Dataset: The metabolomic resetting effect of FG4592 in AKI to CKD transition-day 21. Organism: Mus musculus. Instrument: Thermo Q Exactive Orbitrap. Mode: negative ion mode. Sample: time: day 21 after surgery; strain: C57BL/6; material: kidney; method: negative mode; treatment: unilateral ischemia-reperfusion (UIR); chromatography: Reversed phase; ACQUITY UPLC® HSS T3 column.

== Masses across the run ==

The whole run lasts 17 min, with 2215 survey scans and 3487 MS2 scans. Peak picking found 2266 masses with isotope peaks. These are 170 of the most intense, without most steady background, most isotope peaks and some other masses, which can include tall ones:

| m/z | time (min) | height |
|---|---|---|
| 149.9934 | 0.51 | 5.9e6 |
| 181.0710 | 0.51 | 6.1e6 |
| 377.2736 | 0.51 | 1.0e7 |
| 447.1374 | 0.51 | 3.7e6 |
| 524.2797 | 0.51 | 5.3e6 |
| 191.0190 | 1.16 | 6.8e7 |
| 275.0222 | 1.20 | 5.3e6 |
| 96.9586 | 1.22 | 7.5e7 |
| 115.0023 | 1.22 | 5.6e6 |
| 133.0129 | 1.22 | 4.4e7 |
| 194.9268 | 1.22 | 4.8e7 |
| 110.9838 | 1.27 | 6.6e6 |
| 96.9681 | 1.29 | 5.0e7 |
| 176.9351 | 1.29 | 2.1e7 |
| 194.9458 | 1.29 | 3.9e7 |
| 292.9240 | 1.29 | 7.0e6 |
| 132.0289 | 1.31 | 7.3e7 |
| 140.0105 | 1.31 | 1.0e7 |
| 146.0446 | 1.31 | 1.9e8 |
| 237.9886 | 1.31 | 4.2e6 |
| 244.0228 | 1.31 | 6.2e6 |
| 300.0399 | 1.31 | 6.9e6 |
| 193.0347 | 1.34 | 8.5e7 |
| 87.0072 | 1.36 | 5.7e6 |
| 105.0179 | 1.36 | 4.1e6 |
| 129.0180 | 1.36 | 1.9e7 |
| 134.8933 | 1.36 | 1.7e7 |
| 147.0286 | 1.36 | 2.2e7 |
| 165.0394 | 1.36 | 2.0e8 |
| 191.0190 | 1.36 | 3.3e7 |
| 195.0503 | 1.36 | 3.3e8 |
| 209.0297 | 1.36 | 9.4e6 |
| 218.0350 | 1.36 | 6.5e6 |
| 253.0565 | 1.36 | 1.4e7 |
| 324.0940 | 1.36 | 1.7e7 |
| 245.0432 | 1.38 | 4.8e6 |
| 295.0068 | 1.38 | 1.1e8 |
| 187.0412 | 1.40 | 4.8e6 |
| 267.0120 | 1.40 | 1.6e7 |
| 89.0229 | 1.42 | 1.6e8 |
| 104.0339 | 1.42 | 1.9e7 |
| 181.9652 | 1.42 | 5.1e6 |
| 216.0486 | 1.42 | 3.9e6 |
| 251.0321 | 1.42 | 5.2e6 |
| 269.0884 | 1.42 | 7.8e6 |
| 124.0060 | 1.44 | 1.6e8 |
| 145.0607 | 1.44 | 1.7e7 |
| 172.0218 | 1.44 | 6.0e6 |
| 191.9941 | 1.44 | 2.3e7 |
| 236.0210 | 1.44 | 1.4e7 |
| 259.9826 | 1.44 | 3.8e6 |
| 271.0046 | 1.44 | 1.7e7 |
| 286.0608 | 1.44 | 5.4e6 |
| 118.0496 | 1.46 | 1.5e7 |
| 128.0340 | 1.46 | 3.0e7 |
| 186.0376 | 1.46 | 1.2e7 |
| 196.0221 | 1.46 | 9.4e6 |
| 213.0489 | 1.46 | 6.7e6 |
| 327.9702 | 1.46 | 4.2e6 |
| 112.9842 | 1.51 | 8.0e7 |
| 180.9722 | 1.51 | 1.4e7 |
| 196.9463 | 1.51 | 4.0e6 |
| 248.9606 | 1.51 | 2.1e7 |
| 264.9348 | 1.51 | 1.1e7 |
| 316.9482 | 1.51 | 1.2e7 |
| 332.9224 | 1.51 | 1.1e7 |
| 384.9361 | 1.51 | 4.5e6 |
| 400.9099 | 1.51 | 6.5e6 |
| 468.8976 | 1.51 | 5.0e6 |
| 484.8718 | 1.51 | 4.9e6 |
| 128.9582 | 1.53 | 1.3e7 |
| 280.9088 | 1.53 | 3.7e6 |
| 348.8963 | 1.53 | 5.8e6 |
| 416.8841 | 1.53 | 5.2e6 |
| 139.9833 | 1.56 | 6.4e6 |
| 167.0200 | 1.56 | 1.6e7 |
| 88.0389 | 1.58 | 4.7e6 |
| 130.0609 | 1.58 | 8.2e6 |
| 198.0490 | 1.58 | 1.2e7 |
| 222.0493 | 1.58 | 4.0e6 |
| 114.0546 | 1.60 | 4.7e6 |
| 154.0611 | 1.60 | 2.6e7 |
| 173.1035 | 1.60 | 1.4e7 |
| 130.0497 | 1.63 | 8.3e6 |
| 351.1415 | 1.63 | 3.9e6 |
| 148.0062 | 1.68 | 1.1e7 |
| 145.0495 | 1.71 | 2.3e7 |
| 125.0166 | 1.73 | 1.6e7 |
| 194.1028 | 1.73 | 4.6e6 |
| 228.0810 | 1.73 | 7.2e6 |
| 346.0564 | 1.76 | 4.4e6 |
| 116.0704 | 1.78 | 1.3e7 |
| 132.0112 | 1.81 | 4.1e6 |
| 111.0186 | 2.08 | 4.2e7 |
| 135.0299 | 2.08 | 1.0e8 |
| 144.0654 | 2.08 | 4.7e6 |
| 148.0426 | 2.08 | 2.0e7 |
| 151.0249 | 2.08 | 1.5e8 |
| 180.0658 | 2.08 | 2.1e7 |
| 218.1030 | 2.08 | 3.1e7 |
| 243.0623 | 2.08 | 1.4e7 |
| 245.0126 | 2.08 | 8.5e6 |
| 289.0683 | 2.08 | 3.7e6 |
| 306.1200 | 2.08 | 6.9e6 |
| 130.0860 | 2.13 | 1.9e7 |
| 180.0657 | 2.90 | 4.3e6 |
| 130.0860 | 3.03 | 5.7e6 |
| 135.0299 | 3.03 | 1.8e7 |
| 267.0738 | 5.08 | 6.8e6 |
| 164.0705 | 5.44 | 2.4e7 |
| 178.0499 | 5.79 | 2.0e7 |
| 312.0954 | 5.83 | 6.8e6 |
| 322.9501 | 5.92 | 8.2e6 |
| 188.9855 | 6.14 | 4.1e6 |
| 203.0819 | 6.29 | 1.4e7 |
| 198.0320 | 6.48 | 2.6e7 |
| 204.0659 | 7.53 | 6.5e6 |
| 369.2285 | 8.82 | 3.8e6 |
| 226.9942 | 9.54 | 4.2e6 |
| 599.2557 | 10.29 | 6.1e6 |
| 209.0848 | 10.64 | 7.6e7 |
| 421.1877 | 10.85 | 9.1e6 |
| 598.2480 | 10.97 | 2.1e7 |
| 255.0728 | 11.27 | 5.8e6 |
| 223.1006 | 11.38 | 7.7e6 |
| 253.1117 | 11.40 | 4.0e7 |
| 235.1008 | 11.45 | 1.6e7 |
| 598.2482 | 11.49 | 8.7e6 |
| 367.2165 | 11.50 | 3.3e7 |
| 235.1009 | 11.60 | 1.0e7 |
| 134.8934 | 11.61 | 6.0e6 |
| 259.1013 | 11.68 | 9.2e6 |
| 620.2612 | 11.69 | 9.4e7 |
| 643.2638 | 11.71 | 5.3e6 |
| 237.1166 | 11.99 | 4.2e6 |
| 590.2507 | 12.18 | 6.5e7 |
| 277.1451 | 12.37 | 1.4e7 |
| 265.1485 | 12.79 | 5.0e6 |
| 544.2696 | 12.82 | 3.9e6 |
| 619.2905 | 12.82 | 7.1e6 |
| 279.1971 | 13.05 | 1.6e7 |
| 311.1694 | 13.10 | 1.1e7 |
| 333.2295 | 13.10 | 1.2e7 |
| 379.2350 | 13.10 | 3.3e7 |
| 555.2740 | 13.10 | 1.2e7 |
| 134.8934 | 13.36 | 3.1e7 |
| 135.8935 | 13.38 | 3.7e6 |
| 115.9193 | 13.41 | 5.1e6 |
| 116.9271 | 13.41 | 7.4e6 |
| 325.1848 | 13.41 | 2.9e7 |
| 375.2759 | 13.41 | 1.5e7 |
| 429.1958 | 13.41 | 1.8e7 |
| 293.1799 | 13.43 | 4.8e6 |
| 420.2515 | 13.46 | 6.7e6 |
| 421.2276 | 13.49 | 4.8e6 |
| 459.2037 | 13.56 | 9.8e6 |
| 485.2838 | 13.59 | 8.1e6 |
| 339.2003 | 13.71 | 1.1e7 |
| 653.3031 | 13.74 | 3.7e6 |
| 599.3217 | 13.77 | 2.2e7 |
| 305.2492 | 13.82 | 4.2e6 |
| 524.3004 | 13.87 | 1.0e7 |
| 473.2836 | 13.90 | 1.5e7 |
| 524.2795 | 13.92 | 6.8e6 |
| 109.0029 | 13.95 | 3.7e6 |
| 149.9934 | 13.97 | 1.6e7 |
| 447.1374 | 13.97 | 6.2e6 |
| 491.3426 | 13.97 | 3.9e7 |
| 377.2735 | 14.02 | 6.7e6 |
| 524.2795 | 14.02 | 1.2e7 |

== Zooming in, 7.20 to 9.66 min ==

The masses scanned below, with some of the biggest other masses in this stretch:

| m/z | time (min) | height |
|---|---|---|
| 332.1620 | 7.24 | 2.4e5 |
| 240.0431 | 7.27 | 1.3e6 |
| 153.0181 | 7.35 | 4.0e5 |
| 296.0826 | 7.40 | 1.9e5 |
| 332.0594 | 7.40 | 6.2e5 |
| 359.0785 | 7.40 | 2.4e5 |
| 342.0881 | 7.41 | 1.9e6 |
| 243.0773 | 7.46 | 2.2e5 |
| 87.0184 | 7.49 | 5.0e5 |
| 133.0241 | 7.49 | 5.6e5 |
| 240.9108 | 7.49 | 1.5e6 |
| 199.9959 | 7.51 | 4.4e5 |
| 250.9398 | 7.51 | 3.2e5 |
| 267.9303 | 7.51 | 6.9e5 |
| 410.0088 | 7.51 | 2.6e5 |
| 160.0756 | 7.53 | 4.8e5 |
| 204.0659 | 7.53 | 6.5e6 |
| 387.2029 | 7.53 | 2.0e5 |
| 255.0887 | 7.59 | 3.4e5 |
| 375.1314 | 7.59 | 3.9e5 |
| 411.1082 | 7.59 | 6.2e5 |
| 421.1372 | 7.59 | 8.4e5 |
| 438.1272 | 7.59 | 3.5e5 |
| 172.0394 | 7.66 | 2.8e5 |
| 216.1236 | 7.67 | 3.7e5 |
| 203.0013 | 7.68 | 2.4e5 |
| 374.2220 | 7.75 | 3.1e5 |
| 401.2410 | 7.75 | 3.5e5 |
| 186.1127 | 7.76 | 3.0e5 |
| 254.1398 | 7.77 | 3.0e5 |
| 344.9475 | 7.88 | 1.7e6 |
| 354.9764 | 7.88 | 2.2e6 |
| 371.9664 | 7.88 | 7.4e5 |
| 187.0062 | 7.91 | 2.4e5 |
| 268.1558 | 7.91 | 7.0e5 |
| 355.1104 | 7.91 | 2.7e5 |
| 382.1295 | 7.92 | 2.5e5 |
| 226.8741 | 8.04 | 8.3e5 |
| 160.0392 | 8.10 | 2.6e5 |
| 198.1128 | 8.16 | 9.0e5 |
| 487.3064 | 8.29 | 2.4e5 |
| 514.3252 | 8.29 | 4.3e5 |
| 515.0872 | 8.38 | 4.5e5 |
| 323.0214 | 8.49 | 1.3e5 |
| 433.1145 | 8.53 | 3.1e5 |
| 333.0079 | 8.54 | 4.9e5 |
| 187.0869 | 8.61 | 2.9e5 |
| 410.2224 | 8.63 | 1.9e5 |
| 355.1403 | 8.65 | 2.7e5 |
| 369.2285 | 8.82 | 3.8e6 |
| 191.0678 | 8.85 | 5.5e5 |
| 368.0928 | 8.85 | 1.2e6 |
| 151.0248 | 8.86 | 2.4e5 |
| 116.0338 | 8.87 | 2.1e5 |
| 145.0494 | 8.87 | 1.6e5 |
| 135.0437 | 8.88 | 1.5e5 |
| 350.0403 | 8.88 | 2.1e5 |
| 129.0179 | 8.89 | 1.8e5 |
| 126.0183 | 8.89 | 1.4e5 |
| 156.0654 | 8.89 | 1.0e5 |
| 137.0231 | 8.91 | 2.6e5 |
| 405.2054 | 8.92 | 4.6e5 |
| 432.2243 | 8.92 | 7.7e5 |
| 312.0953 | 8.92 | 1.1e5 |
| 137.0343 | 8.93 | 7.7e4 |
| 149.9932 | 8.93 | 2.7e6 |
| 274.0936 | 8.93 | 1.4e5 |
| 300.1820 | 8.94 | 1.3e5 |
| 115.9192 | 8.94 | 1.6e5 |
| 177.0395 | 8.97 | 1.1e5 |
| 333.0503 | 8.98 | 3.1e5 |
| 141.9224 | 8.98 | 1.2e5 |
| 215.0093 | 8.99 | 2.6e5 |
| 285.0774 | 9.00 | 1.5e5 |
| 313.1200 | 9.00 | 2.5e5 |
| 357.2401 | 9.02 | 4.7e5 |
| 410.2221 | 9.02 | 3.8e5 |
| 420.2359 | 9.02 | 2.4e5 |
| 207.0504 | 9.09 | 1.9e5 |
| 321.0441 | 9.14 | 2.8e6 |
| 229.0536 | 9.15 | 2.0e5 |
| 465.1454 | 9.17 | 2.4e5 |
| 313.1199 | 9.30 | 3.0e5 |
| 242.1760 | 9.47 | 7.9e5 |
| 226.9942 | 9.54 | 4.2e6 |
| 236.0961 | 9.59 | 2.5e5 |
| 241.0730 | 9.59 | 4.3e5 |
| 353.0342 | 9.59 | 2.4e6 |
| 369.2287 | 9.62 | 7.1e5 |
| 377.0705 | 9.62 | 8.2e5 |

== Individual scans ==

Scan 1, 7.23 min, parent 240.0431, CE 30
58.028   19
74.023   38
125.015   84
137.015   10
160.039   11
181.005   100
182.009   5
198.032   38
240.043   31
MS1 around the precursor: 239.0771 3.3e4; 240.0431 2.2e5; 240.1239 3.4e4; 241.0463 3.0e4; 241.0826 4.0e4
C11H11ClNO3-; most likely C11H12ClNO3 as [M-H]-. No structure assigned. Class: Carboxylic acids and derivatives.
Candidates for C11H12ClNO3 [M-H]-, with the chance of each:
  N-acetyl-4-chlorophenylalanine, CC(=O)NC(Cc1ccc(Cl)cc1)C(=O)O (0.17)
  2-acetamido-3-(2-chlorophenyl)propanoic acid, CC(=O)NC(Cc1ccccc1Cl)C(=O)O (0.14)
  2-acetamido-3-(3-chlorophenyl)propanoic acid, CC(=O)NC(Cc1cccc(Cl)c1)C(=O)O (0.04)
  something else (0.65)
Annotated peaks:
  58.028 C2H4NO-
  74.023 C2H4NO2-
  125.015 C7H6Cl-
  137.015 C8H6Cl-
  160.039 C9H6NO2- loss of C2H5ClO
  181.005 C9H6ClO2- loss of C2H5NO
  198.032 C9H9ClNO2- loss of C2H2O
  240.043 C11H11ClNO3- (precursor)

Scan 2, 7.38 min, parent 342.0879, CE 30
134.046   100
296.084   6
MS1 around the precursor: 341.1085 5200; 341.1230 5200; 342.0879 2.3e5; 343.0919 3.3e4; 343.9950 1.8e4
Ion formula C12H16N5O5S-; adduct and structure open.

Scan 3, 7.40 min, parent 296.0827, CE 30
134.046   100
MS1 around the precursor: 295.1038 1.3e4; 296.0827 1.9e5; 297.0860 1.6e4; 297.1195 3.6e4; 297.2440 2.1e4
Comes out with scan 2, and together they fit one molecule, C11H15N5O3S, as [M+HCOO]- there and [M-H]- here. Tentatively 5'-methylthioadenosine, CSCC1OC(n2cnc3c(N)ncnc32)C(O)C1O or a related isomer (C11H15N5O3S, [M-H]-).
Candidates for C11H15N5O3S [M-H]-, with the chance of each:
  5'-methylthioadenosine, CSCC1OC(n2cnc3c(N)ncnc32)C(O)C1O (0.47)
  something else (0.53)
Annotated peaks:
  134.046 C5H4N5-

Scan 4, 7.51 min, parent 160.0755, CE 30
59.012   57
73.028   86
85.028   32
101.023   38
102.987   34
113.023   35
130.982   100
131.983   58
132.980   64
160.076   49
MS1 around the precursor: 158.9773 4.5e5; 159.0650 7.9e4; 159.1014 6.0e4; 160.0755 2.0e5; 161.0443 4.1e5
Formula: undetermined. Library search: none.

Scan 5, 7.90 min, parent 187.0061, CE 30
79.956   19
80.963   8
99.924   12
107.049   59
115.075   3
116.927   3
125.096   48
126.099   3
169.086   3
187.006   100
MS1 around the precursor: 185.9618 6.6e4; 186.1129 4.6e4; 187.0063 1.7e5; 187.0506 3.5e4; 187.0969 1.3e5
C7H7O4S-; most likely C7H8O4S as [M-H]-. No structure assigned. Class: Organic sulfuric acids and derivatives.
Candidates for C7H8O4S [M-H]-, with the chance of each:
  o-cresol sulfate, Cc1ccccc1OS(=O)(=O)O (0.10)
  p-Cresol sulfate, Cc1ccc(OS(=O)(=O)O)cc1 (0.09)
  (3-methylphenyl) hydrogen sulfate, Cc1cccc(OS(=O)(=O)O)c1 (0.04)
  something else (0.77)
Annotated peaks:
  80.963 HO3S-
  107.049 C7H7O- loss of SO3
  187.006 C7H7O4S- (precursor)

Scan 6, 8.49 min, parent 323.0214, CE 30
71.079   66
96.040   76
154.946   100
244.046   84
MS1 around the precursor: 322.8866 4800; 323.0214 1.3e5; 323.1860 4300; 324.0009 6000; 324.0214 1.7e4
Dorzolamide, CCNC1CC(C)S(=O)(=O)c2sc(S(N)(=O)=O)cc21; C10H16N2O4S3, [M-H]-. No standard was run.
Candidates for C10H16N2O4S3 [M-H]-, with the chance of each:
  Dorzolamide, CCNC1CC(C)S(=O)(=O)c2sc(S(N)(=O)=O)cc21 (0.96)
  something else (0.04)
Annotated peaks:
  154.946 C2H3O4S2-
  244.046 C10H14NO2S2- loss of HNO2S

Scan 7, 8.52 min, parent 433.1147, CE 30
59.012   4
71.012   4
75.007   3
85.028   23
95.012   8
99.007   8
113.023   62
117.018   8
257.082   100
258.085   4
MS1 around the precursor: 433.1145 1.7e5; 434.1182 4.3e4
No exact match. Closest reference: Chrysophanol glucuronide, Cc1cc(O)c2c(c1)C(=O)c1cccc(OC3OC(C(=O)O)C(O)C(O)C3O)c1C2=O ([M-H]- 429.0827), shifted by +4.0313 (+H4). 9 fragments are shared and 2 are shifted. That gives C21H22O10 ([M-H]-). Likely change: four more hydrogens.
Annotated peaks:
  59.012 C2H3O2-
  71.012 C3H3O2-
  75.007 C2H3O3-
  85.028 C4H5O2-
  95.012 C5H3O2-
  99.007 C4H3O3-
  113.023 C5H5O3-
  117.018 C4H5O4-
  257.082 C15H13O4-

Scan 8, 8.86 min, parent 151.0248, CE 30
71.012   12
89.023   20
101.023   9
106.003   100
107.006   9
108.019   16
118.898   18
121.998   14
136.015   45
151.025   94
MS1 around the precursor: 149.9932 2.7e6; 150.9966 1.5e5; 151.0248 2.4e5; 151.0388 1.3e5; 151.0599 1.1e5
Neutral losses: CH3NO to 106.003. Ranked ion formulas (unconfirmed): C5H3N4O2-, score 0.67. If C5H3N4O2-: peaks explained: 121.998 C4N3O2-, 108.019 C4H2N3O-, 106.003 C4N3O-. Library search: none. The spectrum may be mixed.

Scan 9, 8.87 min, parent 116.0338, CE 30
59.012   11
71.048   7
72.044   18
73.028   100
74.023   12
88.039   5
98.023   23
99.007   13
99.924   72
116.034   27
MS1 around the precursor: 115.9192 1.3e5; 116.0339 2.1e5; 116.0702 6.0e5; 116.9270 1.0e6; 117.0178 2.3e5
Ion formula C4H6NO3-; adduct and structure open. This scan alone may not settle the call. The spectrum may be mixed.
Annotated peaks:
  59.012 C2H3O2- loss of C2H3NO
  72.044 C3H6NO- loss of CO2
  73.028 C3H5O2- loss of HNCO
  74.023 C2H4NO2- loss of C2H2O
  88.039 C3H6NO2- loss of CO
  98.023 C4H4NO2- loss of H2O
  99.007 C4H3O3- loss of NH3
  116.034 C4H6NO3- (precursor)

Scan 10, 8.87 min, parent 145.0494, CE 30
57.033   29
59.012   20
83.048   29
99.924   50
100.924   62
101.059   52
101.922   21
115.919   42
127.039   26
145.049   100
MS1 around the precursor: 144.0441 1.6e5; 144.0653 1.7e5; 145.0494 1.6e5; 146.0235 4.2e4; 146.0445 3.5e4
Ion formula C6H9O4-; adduct and structure open. This scan alone may not settle the call.

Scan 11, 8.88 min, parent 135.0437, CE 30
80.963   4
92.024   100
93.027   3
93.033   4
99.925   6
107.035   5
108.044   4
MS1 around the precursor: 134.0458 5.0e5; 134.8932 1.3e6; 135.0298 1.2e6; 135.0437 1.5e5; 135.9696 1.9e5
C8H7O2-; most likely C8H8O2 as [M-H]-. No structure assigned. The spectrum may be mixed.

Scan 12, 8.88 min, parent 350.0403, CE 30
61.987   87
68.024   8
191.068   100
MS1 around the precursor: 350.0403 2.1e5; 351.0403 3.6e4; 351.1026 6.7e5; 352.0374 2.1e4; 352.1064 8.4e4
Formula: undetermined. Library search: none.

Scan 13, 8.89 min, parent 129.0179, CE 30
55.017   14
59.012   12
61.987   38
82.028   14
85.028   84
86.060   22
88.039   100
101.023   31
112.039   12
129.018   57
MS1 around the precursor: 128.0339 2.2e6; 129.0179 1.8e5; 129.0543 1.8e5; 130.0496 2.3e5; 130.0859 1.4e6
Ion formula C5H5O4-; adduct and structure open. This scan alone may not settle the call. The spectrum may be mixed.

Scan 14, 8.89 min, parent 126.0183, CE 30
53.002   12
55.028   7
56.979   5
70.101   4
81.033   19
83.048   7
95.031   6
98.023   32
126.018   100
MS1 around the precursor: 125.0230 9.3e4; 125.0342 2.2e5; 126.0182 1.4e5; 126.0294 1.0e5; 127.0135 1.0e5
C5H4NO3-; most likely C5H5NO3 as [M-H]-. No structure assigned. The spectrum may be mixed.

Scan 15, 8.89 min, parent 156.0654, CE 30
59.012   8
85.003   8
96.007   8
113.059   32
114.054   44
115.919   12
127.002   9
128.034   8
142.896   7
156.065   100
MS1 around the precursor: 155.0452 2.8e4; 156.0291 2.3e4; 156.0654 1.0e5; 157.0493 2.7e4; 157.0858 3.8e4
Tentative composition C7H10NO3-.
Annotated peaks:
  59.012 C2H3O2- loss of C5H7NO
  96.007 C4H2NO2- loss of C3H8O
  113.059 C6H9O2- loss of HNCO
  114.054 C5H8NO2- loss of C2H2O
  128.034 C5H6NO3- loss of C2H4
  156.065 C7H10NO3- (precursor)

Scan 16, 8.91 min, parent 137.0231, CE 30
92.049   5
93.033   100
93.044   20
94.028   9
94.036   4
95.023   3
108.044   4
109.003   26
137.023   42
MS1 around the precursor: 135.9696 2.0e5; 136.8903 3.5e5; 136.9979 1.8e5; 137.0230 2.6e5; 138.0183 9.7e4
Tentative composition C7H5O3-. This spectrum alone may not be enough to confirm it. The spectrum may be mixed.
Candidates for C7H6O3 [M-H]-, with the chance of each:
  Salicylic acid, O=C(O)c1ccccc1O (0.13)
  3-hydroxybenzoic acid, O=C(O)c1cccc(O)c1 (0.11)
  4-Hydroxybenzoic acid, O=C(O)c1ccc(O)cc1 (0.09)
  something else (0.67)
Annotated peaks:
  93.033 C6H5O- loss of CO2
  137.023 C7H5O3- (precursor)

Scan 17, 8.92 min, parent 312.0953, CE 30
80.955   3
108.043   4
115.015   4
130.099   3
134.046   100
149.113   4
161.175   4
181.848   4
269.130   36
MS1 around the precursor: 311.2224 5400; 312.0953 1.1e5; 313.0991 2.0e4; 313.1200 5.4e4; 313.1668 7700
Tentatively Adenosine, Nc1ncnc2c1ncn2C1OC(CO)C(O)C1O (C10H13N5O4, [M+HCOO]-).
Annotated peaks:
  115.015 C3H3N2O3-

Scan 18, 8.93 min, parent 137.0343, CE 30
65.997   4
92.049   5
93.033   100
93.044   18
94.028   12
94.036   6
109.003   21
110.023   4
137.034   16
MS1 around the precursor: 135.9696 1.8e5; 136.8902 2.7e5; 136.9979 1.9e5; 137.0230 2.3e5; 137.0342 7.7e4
C6H5N2O2-; most likely C6H6N2O2 as [M-H]-. No structure assigned. The spectrum may be mixed.

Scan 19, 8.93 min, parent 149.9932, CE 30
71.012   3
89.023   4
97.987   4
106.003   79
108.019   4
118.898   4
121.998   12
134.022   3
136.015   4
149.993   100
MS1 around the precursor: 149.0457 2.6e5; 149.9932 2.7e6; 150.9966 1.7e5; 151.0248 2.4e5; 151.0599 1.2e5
C5N3O3-; most likely C5HN3O3 as [M-H]-. No structure assigned.
Candidates for C5HN3O3 [M-H]-, with the chance of each:
  [1,3]oxazolo[5,4-d]pyrimidine-2,5-dione, O=C1N=CC2=NC(=O)OC2=N1 (0.06)
  [1,2]oxazolo[3,4-d]pyridazine-3,7-dione, O=C1N=NC=C2C(=O)ON=C12 (0.05)
  something else (0.89)
Annotated peaks:
  106.003 C4N3O- loss of CO2
  121.998 C4N3O2- loss of CO
  149.993 C5N3O3- (precursor)

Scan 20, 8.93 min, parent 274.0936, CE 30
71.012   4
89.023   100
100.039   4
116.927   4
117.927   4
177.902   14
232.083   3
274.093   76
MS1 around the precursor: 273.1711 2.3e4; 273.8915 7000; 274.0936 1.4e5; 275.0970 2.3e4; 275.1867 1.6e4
C11H16NO7-; most likely C11H17NO7 as [M-H]-. No structure assigned.
Candidates for C11H17NO7 [M-H]-, with the chance of each:
  CC(O)=NC1C2OCC(O2)C(O)C1OC(C)C(=O)O (0.36)
  CC(=O)NC1C2COC(O2)C(O)C1OC(C)C(=O)O (0.06)
  something else (0.58)
Annotated peaks:
  71.012 C3H3O2-
  89.023 C3H5O3-
  274.093 C11H16NO7- (precursor)

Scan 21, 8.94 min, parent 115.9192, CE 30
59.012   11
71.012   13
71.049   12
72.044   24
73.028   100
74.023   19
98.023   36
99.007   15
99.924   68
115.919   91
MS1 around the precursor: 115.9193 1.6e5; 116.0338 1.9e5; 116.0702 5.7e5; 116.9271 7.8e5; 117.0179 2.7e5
Formula: undetermined. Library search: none. The spectrum may be mixed.

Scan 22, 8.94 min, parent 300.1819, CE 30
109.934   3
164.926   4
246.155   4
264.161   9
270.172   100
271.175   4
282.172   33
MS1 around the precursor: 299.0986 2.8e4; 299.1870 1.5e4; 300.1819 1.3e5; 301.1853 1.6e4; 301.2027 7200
Neutral losses: H2O to 282.172, CH2O to 270.172. Formula: undetermined. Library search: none.

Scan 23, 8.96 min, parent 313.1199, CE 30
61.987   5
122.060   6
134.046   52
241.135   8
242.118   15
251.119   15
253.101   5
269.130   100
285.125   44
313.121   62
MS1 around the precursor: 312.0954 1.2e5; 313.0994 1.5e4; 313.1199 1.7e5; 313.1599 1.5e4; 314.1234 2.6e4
Neutral losses: CO to 285.125, CO2 to 269.130. Ranked ion formulas (unconfirmed): C17H17N2O4-, score 0.24. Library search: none.

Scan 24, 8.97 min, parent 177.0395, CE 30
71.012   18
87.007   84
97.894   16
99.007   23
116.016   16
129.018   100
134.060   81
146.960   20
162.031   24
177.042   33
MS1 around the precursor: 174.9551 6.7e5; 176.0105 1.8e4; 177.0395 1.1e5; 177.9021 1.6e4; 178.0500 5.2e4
Ion formula C6H9O6-; adduct and structure open.
Annotated peaks:
  71.012 C3H3O2-
  87.007 C3H3O3- loss of C3H6O3
  99.007 C4H3O3- loss of C2H6O3
  129.018 C5H5O4- loss of CH4O2

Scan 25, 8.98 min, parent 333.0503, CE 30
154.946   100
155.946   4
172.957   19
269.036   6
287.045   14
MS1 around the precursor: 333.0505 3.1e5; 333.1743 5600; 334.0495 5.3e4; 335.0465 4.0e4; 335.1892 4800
Likely inorganic or metal-containing ion.

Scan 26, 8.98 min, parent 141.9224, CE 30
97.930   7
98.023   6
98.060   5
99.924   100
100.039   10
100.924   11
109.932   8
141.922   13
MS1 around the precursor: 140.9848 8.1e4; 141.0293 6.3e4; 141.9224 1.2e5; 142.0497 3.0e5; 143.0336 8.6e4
Likely inorganic or metal-containing ion. This scan alone may not settle the call. The spectrum may be mixed.

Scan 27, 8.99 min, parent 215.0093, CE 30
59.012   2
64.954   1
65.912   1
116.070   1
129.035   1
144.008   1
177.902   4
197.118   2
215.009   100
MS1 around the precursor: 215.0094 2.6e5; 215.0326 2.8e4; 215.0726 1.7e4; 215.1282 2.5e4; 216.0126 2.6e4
Likely inorganic or metal-containing ion. This scan alone may not settle the call.

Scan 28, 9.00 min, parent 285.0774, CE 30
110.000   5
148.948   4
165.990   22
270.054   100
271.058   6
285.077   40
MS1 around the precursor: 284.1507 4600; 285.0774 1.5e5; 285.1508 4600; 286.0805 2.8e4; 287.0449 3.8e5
Probably not a sample metabolite as such: iron adduct ion, FeC13H20NONa-.

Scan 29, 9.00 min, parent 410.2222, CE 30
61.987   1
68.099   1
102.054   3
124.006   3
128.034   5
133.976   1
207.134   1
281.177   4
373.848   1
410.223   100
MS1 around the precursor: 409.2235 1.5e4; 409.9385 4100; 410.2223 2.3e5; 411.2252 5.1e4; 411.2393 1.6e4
Neutral losses: C5H7NO3 to 281.177. Fragments with one fitting formula: 102.054 C4H8NO2-. Ranked ion formulas (unconfirmed): C17H37N3O4PS-, score 0.09. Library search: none.

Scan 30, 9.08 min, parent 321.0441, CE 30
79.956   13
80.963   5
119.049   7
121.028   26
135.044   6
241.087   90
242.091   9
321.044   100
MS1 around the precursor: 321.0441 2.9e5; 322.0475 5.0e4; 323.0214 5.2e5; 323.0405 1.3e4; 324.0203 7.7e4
C15H13O6S-; most likely C15H14O6S as [M-H]-. No structure assigned. Class: Isoflavonoids.
Candidates for C15H14O6S [M-H]-, with the chance of each:
  O=S(=O)(O)Oc1ccc(C2COc3cc(O)ccc3C2)cc1 (0.50)
  O=S(=O)(O)Oc1ccc2c(c1)OCC(c1ccc(O)cc1)C2 (in silico) (0.03)
  something else (0.47)
Annotated peaks:
  80.963 HO3S-
  119.049 C8H7O-
  121.028 C7H5O2-
  135.044 C8H7O2-
  241.087 C15H13O3- loss of SO3
  321.044 C15H13O6S- (precursor)

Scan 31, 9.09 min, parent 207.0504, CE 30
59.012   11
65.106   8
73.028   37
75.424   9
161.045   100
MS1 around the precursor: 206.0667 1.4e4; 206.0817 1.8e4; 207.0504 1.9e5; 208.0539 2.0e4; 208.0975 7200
Ion formula C7H11O7-; adduct and structure open.
Annotated peaks:
  59.012 C2H3O2-
  73.028 C3H5O2-
  161.045 C6H9O5- loss of CH2O2

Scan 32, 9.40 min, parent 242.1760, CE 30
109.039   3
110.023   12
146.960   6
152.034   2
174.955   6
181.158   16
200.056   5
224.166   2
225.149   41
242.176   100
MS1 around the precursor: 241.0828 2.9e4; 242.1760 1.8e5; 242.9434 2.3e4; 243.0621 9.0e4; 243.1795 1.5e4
C13H24NO3-; most likely C13H25NO3 as [M-H]-. No structure assigned. Class: Fatty Acyls.
Candidates for C13H25NO3 [M-H]-, with the chance of each:
  13-amino-13-oxotridecanoic acid, NC(=O)CCCCCCCCCCCC(=O)O (in silico) (0.19)
  something else (0.81)
Annotated peaks:
  110.023 C5H4NO2-
  181.158 C12H21O- loss of CH3NO2
  225.149 C13H21O3- loss of NH3
  242.176 C13H24NO3- (precursor)

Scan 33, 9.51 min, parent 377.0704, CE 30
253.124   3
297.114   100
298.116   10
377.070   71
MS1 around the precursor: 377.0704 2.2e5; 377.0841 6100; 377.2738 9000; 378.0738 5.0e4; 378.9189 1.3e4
C18H17O7S-; most likely C18H18O7S as [M-H]-. No structure assigned.
Candidates for C18H18O7S [M-H]-, with the chance of each:
  Enterolactone 3''-sulfate, O=C1OCC(Cc2cccc(OS(=O)(=O)O)c2)C1Cc1cccc(O)c1 (0.39)
  Enterolactone 3'-sulfate, O=C1OCC(Cc2cccc(O)c2)C1Cc1cccc(OS(=O)(=O)O)c1 (0.33)
  something else (0.28)
Annotated peaks:
  297.114 C18H17O4- loss of SO3
  377.070 C18H17O7S- (precursor)

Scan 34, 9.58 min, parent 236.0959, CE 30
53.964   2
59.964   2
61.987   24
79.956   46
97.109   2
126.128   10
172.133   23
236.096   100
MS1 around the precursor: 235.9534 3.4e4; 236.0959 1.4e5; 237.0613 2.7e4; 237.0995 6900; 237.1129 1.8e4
The ion is best explained as C9H18NO4S-.
Annotated peaks:
  126.128 C8H16N-
  172.133 C9H18NO2- loss of O2S
  236.096 C9H18NO4S- (precursor)

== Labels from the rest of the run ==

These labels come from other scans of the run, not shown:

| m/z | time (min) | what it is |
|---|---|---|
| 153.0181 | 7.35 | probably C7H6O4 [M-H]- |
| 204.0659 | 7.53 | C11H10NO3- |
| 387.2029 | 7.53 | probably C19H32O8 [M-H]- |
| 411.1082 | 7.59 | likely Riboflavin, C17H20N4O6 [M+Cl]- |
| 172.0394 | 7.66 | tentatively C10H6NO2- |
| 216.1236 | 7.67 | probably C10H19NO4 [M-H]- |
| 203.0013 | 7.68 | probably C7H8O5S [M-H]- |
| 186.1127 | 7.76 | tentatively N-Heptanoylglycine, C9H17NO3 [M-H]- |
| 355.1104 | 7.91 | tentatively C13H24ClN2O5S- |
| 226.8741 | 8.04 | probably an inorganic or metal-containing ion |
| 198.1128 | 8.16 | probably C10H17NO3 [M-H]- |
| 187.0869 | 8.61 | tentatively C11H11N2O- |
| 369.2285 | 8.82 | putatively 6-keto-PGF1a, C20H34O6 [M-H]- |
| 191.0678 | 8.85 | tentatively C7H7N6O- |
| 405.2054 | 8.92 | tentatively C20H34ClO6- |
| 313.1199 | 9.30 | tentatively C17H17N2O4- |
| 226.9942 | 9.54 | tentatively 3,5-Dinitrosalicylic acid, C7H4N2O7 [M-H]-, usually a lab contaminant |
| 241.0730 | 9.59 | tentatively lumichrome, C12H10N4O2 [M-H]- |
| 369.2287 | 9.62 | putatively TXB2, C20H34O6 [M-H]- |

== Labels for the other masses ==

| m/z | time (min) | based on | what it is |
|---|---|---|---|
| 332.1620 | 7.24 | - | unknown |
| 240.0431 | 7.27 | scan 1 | probably C11H12ClNO3 [M-H]- |
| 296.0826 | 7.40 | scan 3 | tentatively 5'-methylthioadenosine or an isomer, C11H15N5O3S [M-H]- |
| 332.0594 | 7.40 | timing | probably [M+Cl]- of the molecule that gives 296.0826 (tentatively 5'-methylthioadenosine or an isomer) |
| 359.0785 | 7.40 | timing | probably [M+NO3]- of the molecule that gives 296.0826 (tentatively 5'-methylthioadenosine or an isomer) |
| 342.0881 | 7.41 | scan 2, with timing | probably [M+HCOO]- of the molecule that gives 296.0826 (tentatively 5'-methylthioadenosine or an isomer) |
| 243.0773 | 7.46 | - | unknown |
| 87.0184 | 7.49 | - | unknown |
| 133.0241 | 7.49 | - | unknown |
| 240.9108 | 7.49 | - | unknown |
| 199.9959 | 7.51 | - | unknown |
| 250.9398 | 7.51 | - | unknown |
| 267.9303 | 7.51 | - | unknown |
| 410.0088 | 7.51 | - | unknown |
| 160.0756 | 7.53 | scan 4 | unknown |
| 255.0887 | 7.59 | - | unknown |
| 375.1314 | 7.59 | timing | probably [M-H]- of the molecule that gives 411.1082 (likely Riboflavin) |
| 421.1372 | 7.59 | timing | probably [M+HCOO]- of the molecule that gives 411.1082 (likely Riboflavin) |
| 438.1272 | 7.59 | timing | probably [M+NO3]- of the molecule that gives 411.1082 (likely Riboflavin) |
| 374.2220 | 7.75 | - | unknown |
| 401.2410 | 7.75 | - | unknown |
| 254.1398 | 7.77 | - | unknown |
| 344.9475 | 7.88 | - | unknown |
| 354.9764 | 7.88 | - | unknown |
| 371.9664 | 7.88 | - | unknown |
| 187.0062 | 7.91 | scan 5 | probably C7H8O4S [M-H]- |
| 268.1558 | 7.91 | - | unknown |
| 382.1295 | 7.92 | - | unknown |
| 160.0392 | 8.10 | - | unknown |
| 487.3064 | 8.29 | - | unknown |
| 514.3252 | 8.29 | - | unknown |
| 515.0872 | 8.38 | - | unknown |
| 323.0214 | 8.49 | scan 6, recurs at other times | Dorzolamide, C10H16N2O4S3 [M-H]- (perhaps background, or a peak's tail) |
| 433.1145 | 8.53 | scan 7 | probably C21H22O10 [M-H]- |
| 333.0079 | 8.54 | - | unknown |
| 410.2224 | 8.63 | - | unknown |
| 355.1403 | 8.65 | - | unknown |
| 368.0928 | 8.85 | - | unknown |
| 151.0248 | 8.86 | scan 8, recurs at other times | unknown (perhaps background, or a peak's tail) |
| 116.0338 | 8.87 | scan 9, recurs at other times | probably C4H6NO3- (the spectrum may be mixed) (perhaps background, or a peak's tail) |
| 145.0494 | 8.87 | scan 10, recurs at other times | probably C6H9O4- (perhaps background, or a peak's tail) |
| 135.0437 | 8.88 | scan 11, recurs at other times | probably C8H8O2 [M-H]- (the spectrum may be mixed) (perhaps background, or a peak's tail) |
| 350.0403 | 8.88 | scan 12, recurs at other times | unknown (perhaps background, or a peak's tail) |
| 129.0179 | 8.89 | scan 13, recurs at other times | probably C5H5O4- (the spectrum may be mixed) (perhaps background, or a peak's tail) |
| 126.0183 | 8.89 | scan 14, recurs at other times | probably C5H5NO3 [M-H]- (the spectrum may be mixed) (perhaps background, or a peak's tail) |
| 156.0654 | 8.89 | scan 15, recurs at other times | tentatively C7H10NO3- (perhaps background, or a peak's tail) |
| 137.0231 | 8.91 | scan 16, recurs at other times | tentatively C7H5O3- (the spectrum may be mixed) (perhaps background, or a peak's tail) |
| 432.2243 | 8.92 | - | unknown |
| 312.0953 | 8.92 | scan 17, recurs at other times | tentatively Adenosine, C10H13N5O4 [M+HCOO]- (perhaps background, or a peak's tail) |
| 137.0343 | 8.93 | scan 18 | probably C6H6N2O2 [M-H]- (the spectrum may be mixed) |
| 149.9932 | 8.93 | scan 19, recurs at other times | probably C5HN3O3 [M-H]- (perhaps background, or a peak's tail) |
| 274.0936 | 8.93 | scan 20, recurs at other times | probably C11H17NO7 [M-H]- (perhaps background, or a peak's tail) |
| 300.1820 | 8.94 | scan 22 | unknown |
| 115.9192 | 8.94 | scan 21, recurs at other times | unknown (perhaps background, or a peak's tail) |
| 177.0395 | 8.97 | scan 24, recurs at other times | C6H9O6- (perhaps background, or a peak's tail) |
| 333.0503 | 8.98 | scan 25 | probably an inorganic or metal-containing ion |
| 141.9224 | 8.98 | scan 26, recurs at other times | probably an inorganic or metal-containing ion (perhaps background, or a peak's tail) |
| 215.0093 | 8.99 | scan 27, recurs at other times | probably an inorganic or metal-containing ion (perhaps background, or a peak's tail) |
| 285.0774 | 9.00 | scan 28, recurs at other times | probably an iron adduct ion (perhaps background, or a peak's tail) |
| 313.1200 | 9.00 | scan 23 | unknown |
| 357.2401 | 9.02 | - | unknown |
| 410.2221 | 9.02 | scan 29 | unknown |
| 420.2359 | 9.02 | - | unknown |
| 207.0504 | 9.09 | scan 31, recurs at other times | C7H11O7- (perhaps background, or a peak's tail) |
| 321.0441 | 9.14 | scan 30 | probably C15H14O6S [M-H]- |
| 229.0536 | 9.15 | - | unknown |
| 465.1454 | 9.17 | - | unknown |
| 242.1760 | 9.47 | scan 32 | probably C13H25NO3 [M-H]- |
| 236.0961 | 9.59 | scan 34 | C9H18NO4S- |
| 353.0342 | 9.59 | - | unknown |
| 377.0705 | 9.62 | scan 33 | probably C18H18O7S [M-H]- |

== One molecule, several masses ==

- At 7.40 min, 4 masses probably come from one molecule, tentatively 5'-methylthioadenosine or an isomer (C11H15N5O3S): 296.0826 [M-H]-, 342.0881 [M+HCOO]-, 332.0594 [M+Cl]- and 359.0785 [M+NO3]-.
- At 7.59 min, 4 masses probably come from one molecule, likely Riboflavin (C17H20N4O6): 411.1082 [M+Cl]-, 375.1314 [M-H]-, 421.1372 [M+HCOO]- and 438.1272 [M+NO3]-.